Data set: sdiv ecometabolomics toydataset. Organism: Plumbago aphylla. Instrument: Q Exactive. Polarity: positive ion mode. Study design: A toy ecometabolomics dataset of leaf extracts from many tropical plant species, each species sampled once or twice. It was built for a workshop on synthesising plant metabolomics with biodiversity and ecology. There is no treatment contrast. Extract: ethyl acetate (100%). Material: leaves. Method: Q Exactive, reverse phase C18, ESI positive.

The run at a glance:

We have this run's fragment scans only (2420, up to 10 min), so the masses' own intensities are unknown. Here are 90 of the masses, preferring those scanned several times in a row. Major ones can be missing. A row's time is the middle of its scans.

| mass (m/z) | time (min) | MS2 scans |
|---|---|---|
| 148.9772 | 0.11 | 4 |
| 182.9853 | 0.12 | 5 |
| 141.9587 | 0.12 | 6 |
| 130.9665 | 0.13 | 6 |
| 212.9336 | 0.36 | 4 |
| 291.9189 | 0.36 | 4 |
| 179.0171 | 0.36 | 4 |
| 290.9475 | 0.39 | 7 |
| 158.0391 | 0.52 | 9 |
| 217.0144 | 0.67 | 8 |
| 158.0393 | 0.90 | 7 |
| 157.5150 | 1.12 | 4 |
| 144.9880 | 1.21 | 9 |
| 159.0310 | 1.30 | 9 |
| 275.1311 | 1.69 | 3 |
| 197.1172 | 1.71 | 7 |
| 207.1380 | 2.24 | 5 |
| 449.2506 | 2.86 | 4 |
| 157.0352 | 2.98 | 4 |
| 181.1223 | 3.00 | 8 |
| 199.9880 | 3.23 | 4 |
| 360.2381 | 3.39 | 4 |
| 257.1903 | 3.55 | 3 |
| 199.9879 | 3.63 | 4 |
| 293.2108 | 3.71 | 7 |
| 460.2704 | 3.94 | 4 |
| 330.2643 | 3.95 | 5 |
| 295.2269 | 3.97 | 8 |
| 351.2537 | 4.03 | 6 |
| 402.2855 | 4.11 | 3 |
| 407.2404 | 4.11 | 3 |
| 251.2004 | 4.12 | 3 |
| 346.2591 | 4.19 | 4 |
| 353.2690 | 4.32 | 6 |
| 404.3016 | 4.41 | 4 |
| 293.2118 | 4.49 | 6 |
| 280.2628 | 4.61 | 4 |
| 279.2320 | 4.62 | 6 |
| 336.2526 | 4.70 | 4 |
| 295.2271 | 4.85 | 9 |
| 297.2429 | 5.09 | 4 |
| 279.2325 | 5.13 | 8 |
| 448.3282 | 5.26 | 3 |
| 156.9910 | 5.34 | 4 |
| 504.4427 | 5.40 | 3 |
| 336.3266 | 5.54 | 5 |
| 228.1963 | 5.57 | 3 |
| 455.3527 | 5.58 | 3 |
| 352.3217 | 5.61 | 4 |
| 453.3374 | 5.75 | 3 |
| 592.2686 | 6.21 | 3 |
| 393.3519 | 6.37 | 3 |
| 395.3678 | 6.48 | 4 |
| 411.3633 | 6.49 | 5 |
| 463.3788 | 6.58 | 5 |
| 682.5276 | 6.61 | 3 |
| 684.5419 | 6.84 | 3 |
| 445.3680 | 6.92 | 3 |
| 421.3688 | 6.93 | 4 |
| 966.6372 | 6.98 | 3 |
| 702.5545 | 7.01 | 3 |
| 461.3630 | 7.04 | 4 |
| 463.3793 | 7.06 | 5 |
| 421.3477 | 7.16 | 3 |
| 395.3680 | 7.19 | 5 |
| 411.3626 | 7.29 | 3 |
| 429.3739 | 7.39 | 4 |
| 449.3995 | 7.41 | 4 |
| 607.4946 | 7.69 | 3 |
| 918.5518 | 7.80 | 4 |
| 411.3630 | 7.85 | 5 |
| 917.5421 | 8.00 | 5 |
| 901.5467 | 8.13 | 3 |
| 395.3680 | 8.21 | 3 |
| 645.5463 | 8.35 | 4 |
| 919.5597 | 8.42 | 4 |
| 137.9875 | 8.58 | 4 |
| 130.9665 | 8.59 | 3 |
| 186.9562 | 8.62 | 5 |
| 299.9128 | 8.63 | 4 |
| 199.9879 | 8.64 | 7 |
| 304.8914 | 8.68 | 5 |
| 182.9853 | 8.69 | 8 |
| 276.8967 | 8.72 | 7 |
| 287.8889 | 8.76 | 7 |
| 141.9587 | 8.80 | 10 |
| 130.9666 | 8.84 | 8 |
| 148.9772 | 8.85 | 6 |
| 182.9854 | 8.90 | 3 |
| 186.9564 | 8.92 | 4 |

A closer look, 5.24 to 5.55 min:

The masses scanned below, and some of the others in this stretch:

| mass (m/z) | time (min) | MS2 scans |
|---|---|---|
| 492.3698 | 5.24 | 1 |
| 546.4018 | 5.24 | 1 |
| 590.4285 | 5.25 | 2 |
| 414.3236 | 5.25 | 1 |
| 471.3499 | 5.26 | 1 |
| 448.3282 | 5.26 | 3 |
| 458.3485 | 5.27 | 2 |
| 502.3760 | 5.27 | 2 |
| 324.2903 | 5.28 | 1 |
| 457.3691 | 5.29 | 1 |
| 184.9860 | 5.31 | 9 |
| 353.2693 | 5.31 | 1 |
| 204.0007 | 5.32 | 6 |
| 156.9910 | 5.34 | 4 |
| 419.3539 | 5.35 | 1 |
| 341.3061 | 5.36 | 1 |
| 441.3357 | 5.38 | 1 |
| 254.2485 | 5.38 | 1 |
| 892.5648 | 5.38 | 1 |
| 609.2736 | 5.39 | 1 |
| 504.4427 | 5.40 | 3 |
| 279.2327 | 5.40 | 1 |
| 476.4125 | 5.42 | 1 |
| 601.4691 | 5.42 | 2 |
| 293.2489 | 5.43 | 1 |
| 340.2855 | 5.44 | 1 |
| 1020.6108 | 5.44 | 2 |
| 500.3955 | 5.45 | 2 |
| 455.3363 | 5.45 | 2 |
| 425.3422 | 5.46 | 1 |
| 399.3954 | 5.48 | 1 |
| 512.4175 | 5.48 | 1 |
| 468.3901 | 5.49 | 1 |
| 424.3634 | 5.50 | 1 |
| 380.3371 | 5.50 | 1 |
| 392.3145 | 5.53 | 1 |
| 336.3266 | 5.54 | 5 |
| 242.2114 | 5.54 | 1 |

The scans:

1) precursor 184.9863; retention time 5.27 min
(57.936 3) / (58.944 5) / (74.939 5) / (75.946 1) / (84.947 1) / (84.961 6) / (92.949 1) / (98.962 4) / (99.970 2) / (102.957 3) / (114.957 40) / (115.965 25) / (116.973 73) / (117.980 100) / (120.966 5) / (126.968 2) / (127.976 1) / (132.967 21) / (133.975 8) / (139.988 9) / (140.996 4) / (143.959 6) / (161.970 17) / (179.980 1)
Reads as inorganic or metal-containing ion.

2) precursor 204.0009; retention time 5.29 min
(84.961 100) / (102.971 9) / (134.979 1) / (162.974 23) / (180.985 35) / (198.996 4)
Reads as inorganic or metal-containing ion.

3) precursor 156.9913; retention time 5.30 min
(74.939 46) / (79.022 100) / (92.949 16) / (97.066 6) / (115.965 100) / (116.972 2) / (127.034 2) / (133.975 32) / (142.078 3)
Reads as inorganic or metal-containing ion.

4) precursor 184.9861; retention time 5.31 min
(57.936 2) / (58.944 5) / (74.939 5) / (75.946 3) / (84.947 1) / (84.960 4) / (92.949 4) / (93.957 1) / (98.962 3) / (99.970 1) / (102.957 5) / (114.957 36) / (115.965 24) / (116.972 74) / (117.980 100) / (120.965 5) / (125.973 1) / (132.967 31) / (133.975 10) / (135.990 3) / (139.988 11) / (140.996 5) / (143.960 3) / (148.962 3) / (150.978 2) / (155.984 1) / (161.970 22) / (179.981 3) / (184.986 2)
Reads as inorganic or metal-containing ion.

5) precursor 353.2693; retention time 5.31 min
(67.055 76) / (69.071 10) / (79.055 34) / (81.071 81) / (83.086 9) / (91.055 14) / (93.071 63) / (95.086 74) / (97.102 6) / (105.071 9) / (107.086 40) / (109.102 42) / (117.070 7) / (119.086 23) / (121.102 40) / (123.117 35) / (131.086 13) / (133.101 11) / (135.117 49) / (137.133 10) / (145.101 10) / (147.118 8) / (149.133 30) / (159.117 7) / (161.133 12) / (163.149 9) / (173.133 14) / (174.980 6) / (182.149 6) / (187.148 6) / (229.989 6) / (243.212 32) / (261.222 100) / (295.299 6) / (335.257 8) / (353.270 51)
[M+H]+ of MG 18:3, C21H36O4.
Fragment ions:
- 353.270 C21H37O4+ precursor
- 335.257 C21H35O3+
- 261.222 C18H29O+
- 243.212 C18H27+
- 187.148 C14H19+
- 173.133 C13H17+
- 163.149 C12H19+
- 161.133 C12H17+
- 159.117 C12H15+
- 149.133 C11H17+
- 147.118 C11H15+
- 145.101 C11H13+
- 137.133 C10H17+
- 135.117 C10H15+
- 131.086 C10H11+
- 123.117 C9H15+
- 121.102 C9H13+
- 119.086 C9H11+
- 117.070 C9H9+
- 109.102 C8H13+
- 107.086 C8H11+
- 105.071 C8H9+
- 97.102 C7H13+
- 95.086 C7H11+
- 93.071 C7H9+
- 91.055 C7H7+
- 83.086 C6H11+
- 81.071 C6H9+
- 79.055 C6H7+
- 69.071 C5H9+
- 67.055 C5H7+

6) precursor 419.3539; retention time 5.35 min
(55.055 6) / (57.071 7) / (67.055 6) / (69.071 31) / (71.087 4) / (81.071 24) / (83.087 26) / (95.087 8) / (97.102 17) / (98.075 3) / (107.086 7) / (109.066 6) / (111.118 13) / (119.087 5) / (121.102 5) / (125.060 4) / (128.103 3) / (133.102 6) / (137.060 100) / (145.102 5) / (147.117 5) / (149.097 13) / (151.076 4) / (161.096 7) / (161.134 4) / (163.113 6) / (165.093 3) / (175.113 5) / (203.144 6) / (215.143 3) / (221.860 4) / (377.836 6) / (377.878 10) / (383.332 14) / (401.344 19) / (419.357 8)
Ion formula probably C27H47O3+.
Fragment ions:
- 419.357 C27H47O3+ precursor
- 401.344 C27H45O2+
- 383.332 C27H43O+
- 203.144 C14H19O+
- 175.113 C12H15O+
- 163.113 C11H15O+
- 161.096 C11H13O+
- 149.097 C10H13O+
- 147.117 C11H15+
- 145.102 C11H13+
- 137.060 C8H9O2+
- 125.060 C7H9O2+
- 121.102 C9H13+
- 119.087 C9H11+
- 111.118 C8H15+
- 109.066 C7H9O+
- 107.086 C8H11+
- 97.102 C7H13+
- 95.087 C7H11+
- 83.087 C6H11+
- 81.071 C6H9+
- 71.087 C5H11+
- 69.071 C5H9+
- 67.055 C5H7+
- 57.071 C4H9+
- 55.055 C4H7+

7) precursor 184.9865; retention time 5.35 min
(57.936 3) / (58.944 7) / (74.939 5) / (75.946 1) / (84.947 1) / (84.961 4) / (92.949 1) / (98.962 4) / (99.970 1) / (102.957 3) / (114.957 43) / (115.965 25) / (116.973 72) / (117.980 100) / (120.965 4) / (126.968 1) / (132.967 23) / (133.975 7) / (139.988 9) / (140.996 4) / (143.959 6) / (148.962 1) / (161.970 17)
Reads as inorganic or metal-containing ion.

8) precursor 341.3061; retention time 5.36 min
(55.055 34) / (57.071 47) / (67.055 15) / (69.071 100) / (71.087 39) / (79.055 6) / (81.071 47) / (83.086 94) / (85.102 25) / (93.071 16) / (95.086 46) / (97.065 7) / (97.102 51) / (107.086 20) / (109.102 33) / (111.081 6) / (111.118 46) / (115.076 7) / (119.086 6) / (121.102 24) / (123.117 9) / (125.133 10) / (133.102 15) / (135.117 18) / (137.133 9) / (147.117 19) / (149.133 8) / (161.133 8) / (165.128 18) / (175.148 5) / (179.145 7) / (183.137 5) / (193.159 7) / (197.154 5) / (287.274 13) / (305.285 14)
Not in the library, but it fragments like FA 22:1 offset by +1.9793 = +O -CH2. Ion C21H41O3+, neutral C21H40O3. Treat the relationship as a lead only.
Fragment ions:
- 305.285 C21H37O+
- 179.145 C12H19O+
- 165.128 C11H17O+
- 149.133 C11H17+
- 137.133 C10H17+
- 135.117 C10H15+
- 125.133 C9H17+
- 123.117 C9H15+
- 121.102 C9H13+
- 115.076 C6H11O2+
- 111.118 C8H15+
- 111.081 C7H11O+
- 109.102 C8H13+
- 107.086 C8H11+
- 97.102 C7H13+
- 97.065 C6H9O+
- 95.086 C7H11+
- 93.071 C7H9+
- 85.102 C6H13+
- 83.086 C6H11+
- 81.071 C6H9+
- 79.055 C6H7+
- 71.087 C5H11+
- 69.071 C5H9+
- 67.055 C5H7+
- 57.071 C4H9+
- 55.055 C4H7+

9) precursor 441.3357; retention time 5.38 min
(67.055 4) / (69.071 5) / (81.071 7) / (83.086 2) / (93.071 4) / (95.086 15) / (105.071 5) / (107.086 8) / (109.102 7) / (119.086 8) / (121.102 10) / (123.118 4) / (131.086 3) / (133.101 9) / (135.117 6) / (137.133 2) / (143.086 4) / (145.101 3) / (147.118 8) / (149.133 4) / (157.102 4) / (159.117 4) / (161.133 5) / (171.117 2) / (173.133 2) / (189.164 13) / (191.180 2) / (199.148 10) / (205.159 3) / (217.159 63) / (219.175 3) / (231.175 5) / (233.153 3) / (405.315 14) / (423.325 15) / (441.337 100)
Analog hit: Asiatic Acid | CC1CCC2(C(=O)O)CCC3(C)C(=CCC4C5(C)CC(O)C(O)C(C)(CO)C5CCC43C)C2C1C | [M+H-H2O]+ | delta -30.0106 | -CH2O. That gives C29H45O3+. Treat the relationship as a lead only.
Fragment ions:
- 441.337 C29H45O3+ precursor
- 423.325 C29H43O2+
- 405.315 C29H41O+
- 231.175 C16H23O+
- 219.175 C15H23O+
- 217.159 C15H21O+
- 205.159 C14H21O+
- 199.148 C15H19+
- 191.180 C14H23+
- 189.164 C14H21+
- 173.133 C13H17+
- 171.117 C13H15+
- 161.133 C12H17+
- 159.117 C12H15+
- 157.102 C12H13+
- 149.133 C11H17+
- 147.118 C11H15+
- 145.101 C11H13+
- 143.086 C11H11+
- 135.117 C10H15+
- 131.086 C10H11+
- 121.102 C9H13+
- 119.086 C9H11+
- 109.102 C8H13+
- 107.086 C8H11+
- 105.071 C8H9+
- 95.086 C7H11+
- 93.071 C7H9+
- 81.071 C6H9+
- 69.071 C5H9+
- 67.055 C5H7+

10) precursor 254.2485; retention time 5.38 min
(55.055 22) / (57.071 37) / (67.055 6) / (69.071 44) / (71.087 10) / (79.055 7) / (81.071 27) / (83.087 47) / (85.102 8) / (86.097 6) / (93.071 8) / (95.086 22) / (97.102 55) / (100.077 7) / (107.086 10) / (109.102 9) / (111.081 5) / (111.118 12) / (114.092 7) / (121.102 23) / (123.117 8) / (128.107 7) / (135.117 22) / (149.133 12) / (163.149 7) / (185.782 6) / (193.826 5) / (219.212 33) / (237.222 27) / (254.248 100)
C16H32NO+; most likely C16H31NO as [M+H]+. No structure assigned. Class: Fatty Acyls.
Fragment ions:
- 254.248 C16H32NO+ precursor
- 237.222 C16H29O+
- 219.212 C16H27+
- 135.117 C10H15+
- 128.107 C7H14NO+
- 123.117 C9H15+
- 121.102 C9H13+
- 114.092 C6H12NO+
- 111.118 C8H15+
- 111.081 C7H11O+
- 109.102 C8H13+
- 107.086 C8H11+
- 100.077 C5H10NO+
- 97.102 C7H13+
- 95.086 C7H11+
- 93.071 C7H9+
- 86.097 C5H12N+
- 85.102 C6H13+
- 83.087 C6H11+
- 81.071 C6H9+
- 79.055 C6H7+
- 71.087 C5H11+
- 69.071 C5H9+
- 67.055 C5H7+
- 57.071 C4H9+
- 55.055 C4H7+

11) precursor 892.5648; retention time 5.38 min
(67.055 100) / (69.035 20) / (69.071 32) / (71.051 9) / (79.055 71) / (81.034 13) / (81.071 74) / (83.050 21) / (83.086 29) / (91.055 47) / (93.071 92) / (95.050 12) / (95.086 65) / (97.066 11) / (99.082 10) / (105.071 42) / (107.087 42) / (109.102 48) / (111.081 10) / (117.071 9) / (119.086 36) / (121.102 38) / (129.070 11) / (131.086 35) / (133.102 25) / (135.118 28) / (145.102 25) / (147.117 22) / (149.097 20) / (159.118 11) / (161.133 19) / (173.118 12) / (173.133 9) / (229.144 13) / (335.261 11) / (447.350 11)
Fragments with one fitting formula: 161.133 C12H17+, 159.118 C12H15+, 147.117 C11H15+, 145.102 C11H13+, 135.118 C10H15+, 131.086 C10H11+, 129.070 C10H9+, 121.102 C9H13+, 119.086 C9H11+, 117.071 C9H9+, 109.102 C8H13+, 107.087 C8H11+, 105.071 C8H9+, 99.082 C6H11O+, 95.086 C7H11+, 95.050 C6H7O+, 93.071 C7H9+, 91.055 C7H7+, 83.086 C6H11+, 81.071 C6H9+, 81.034 C5H5O+, 79.055 C6H7+, 71.051 C4H7O+, 69.071 C5H9+, 69.035 C4H5O+, 67.055 C5H7+. No confident formula. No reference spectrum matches.

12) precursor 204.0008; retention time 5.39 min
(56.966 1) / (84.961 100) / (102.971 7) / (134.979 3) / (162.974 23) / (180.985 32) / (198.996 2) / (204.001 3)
Reads as inorganic or metal-containing ion.

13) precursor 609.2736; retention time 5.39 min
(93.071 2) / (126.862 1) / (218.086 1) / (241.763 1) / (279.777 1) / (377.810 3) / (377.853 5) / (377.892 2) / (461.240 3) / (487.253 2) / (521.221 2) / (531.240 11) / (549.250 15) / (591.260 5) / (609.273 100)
Fragments with one fitting formula: 93.071 C7H9+. Ranked ion formulas (unconfirmed): C34H41O10+, score 0.43; C22H45N2O17+, score 0.09. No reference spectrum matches.

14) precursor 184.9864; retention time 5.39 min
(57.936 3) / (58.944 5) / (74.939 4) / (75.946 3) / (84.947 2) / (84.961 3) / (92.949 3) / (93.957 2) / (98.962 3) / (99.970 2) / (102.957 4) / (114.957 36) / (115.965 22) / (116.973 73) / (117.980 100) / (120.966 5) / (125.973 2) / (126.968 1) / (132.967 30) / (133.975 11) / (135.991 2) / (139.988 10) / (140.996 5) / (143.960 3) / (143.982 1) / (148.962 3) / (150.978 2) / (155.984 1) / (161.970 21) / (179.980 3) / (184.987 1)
Reads as inorganic or metal-containing ion.

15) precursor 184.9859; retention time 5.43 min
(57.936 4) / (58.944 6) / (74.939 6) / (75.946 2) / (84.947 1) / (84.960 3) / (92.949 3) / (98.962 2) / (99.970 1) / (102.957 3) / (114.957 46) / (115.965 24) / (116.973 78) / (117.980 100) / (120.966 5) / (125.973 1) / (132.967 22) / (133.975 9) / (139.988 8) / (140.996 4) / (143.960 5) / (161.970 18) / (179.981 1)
Reads as inorganic or metal-containing ion.

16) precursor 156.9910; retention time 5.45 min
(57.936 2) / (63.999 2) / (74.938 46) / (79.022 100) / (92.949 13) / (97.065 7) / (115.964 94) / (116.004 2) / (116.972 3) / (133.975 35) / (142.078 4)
Reads as inorganic or metal-containing ion.

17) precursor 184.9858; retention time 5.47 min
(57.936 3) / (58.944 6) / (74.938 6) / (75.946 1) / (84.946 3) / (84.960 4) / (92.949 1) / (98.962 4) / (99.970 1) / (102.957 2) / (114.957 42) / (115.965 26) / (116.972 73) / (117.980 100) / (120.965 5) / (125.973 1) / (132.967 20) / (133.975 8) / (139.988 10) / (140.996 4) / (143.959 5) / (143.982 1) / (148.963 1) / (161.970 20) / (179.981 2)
Reads as inorganic or metal-containing ion.

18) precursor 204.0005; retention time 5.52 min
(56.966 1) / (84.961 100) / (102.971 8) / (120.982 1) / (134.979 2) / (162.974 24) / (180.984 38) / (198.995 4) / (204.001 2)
Reads as inorganic or metal-containing ion.

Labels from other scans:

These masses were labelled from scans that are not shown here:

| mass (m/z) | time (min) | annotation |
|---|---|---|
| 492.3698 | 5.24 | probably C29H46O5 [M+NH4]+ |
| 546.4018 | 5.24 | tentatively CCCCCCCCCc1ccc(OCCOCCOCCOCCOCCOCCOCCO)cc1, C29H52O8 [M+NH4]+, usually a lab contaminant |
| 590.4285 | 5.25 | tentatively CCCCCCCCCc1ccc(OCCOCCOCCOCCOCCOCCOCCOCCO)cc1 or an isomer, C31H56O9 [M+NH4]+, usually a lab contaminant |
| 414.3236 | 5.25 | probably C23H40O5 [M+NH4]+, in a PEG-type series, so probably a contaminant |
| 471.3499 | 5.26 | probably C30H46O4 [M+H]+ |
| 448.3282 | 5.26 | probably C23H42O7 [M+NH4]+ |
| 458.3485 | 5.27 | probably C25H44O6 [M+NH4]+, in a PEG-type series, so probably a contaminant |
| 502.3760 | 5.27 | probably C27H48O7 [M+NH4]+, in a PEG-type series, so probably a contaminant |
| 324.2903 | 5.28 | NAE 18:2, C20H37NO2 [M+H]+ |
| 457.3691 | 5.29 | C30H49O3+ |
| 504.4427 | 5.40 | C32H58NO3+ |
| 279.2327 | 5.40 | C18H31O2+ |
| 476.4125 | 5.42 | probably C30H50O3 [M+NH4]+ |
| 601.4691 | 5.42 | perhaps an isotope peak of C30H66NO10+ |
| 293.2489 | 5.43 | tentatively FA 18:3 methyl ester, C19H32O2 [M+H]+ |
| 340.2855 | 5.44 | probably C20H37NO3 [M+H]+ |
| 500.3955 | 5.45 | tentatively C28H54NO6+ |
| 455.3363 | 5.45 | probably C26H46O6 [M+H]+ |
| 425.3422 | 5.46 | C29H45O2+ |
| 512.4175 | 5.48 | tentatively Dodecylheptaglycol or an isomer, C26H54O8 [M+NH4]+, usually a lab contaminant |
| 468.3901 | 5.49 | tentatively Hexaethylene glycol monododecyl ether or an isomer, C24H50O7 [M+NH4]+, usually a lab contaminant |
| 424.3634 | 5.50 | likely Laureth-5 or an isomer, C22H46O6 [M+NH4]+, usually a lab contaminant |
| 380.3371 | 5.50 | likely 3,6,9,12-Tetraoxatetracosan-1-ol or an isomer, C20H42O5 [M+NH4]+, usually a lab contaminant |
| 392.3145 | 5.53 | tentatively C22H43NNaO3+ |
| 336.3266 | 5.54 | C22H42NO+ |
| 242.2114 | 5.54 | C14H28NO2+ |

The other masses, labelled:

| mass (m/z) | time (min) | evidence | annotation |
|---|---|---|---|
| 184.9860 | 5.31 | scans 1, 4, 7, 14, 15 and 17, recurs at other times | probably an inorganic or metal-containing ion (perhaps background, or a peak's tail) |
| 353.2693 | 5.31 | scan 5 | MG 18:3, C21H36O4 [M+H]+ |
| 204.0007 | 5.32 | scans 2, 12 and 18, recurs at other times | probably an inorganic or metal-containing ion (perhaps background, or a peak's tail) |
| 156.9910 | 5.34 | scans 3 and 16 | probably an inorganic or metal-containing ion |
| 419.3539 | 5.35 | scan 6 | tentatively C27H47O3+ |
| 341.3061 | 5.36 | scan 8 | C21H41O3+ |
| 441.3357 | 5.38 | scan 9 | C29H45O3+ |
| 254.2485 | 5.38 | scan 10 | probably C16H31NO [M+H]+ |
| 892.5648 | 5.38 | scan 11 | unknown |
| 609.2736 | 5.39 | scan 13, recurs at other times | unknown (perhaps background, or a peak's tail) |
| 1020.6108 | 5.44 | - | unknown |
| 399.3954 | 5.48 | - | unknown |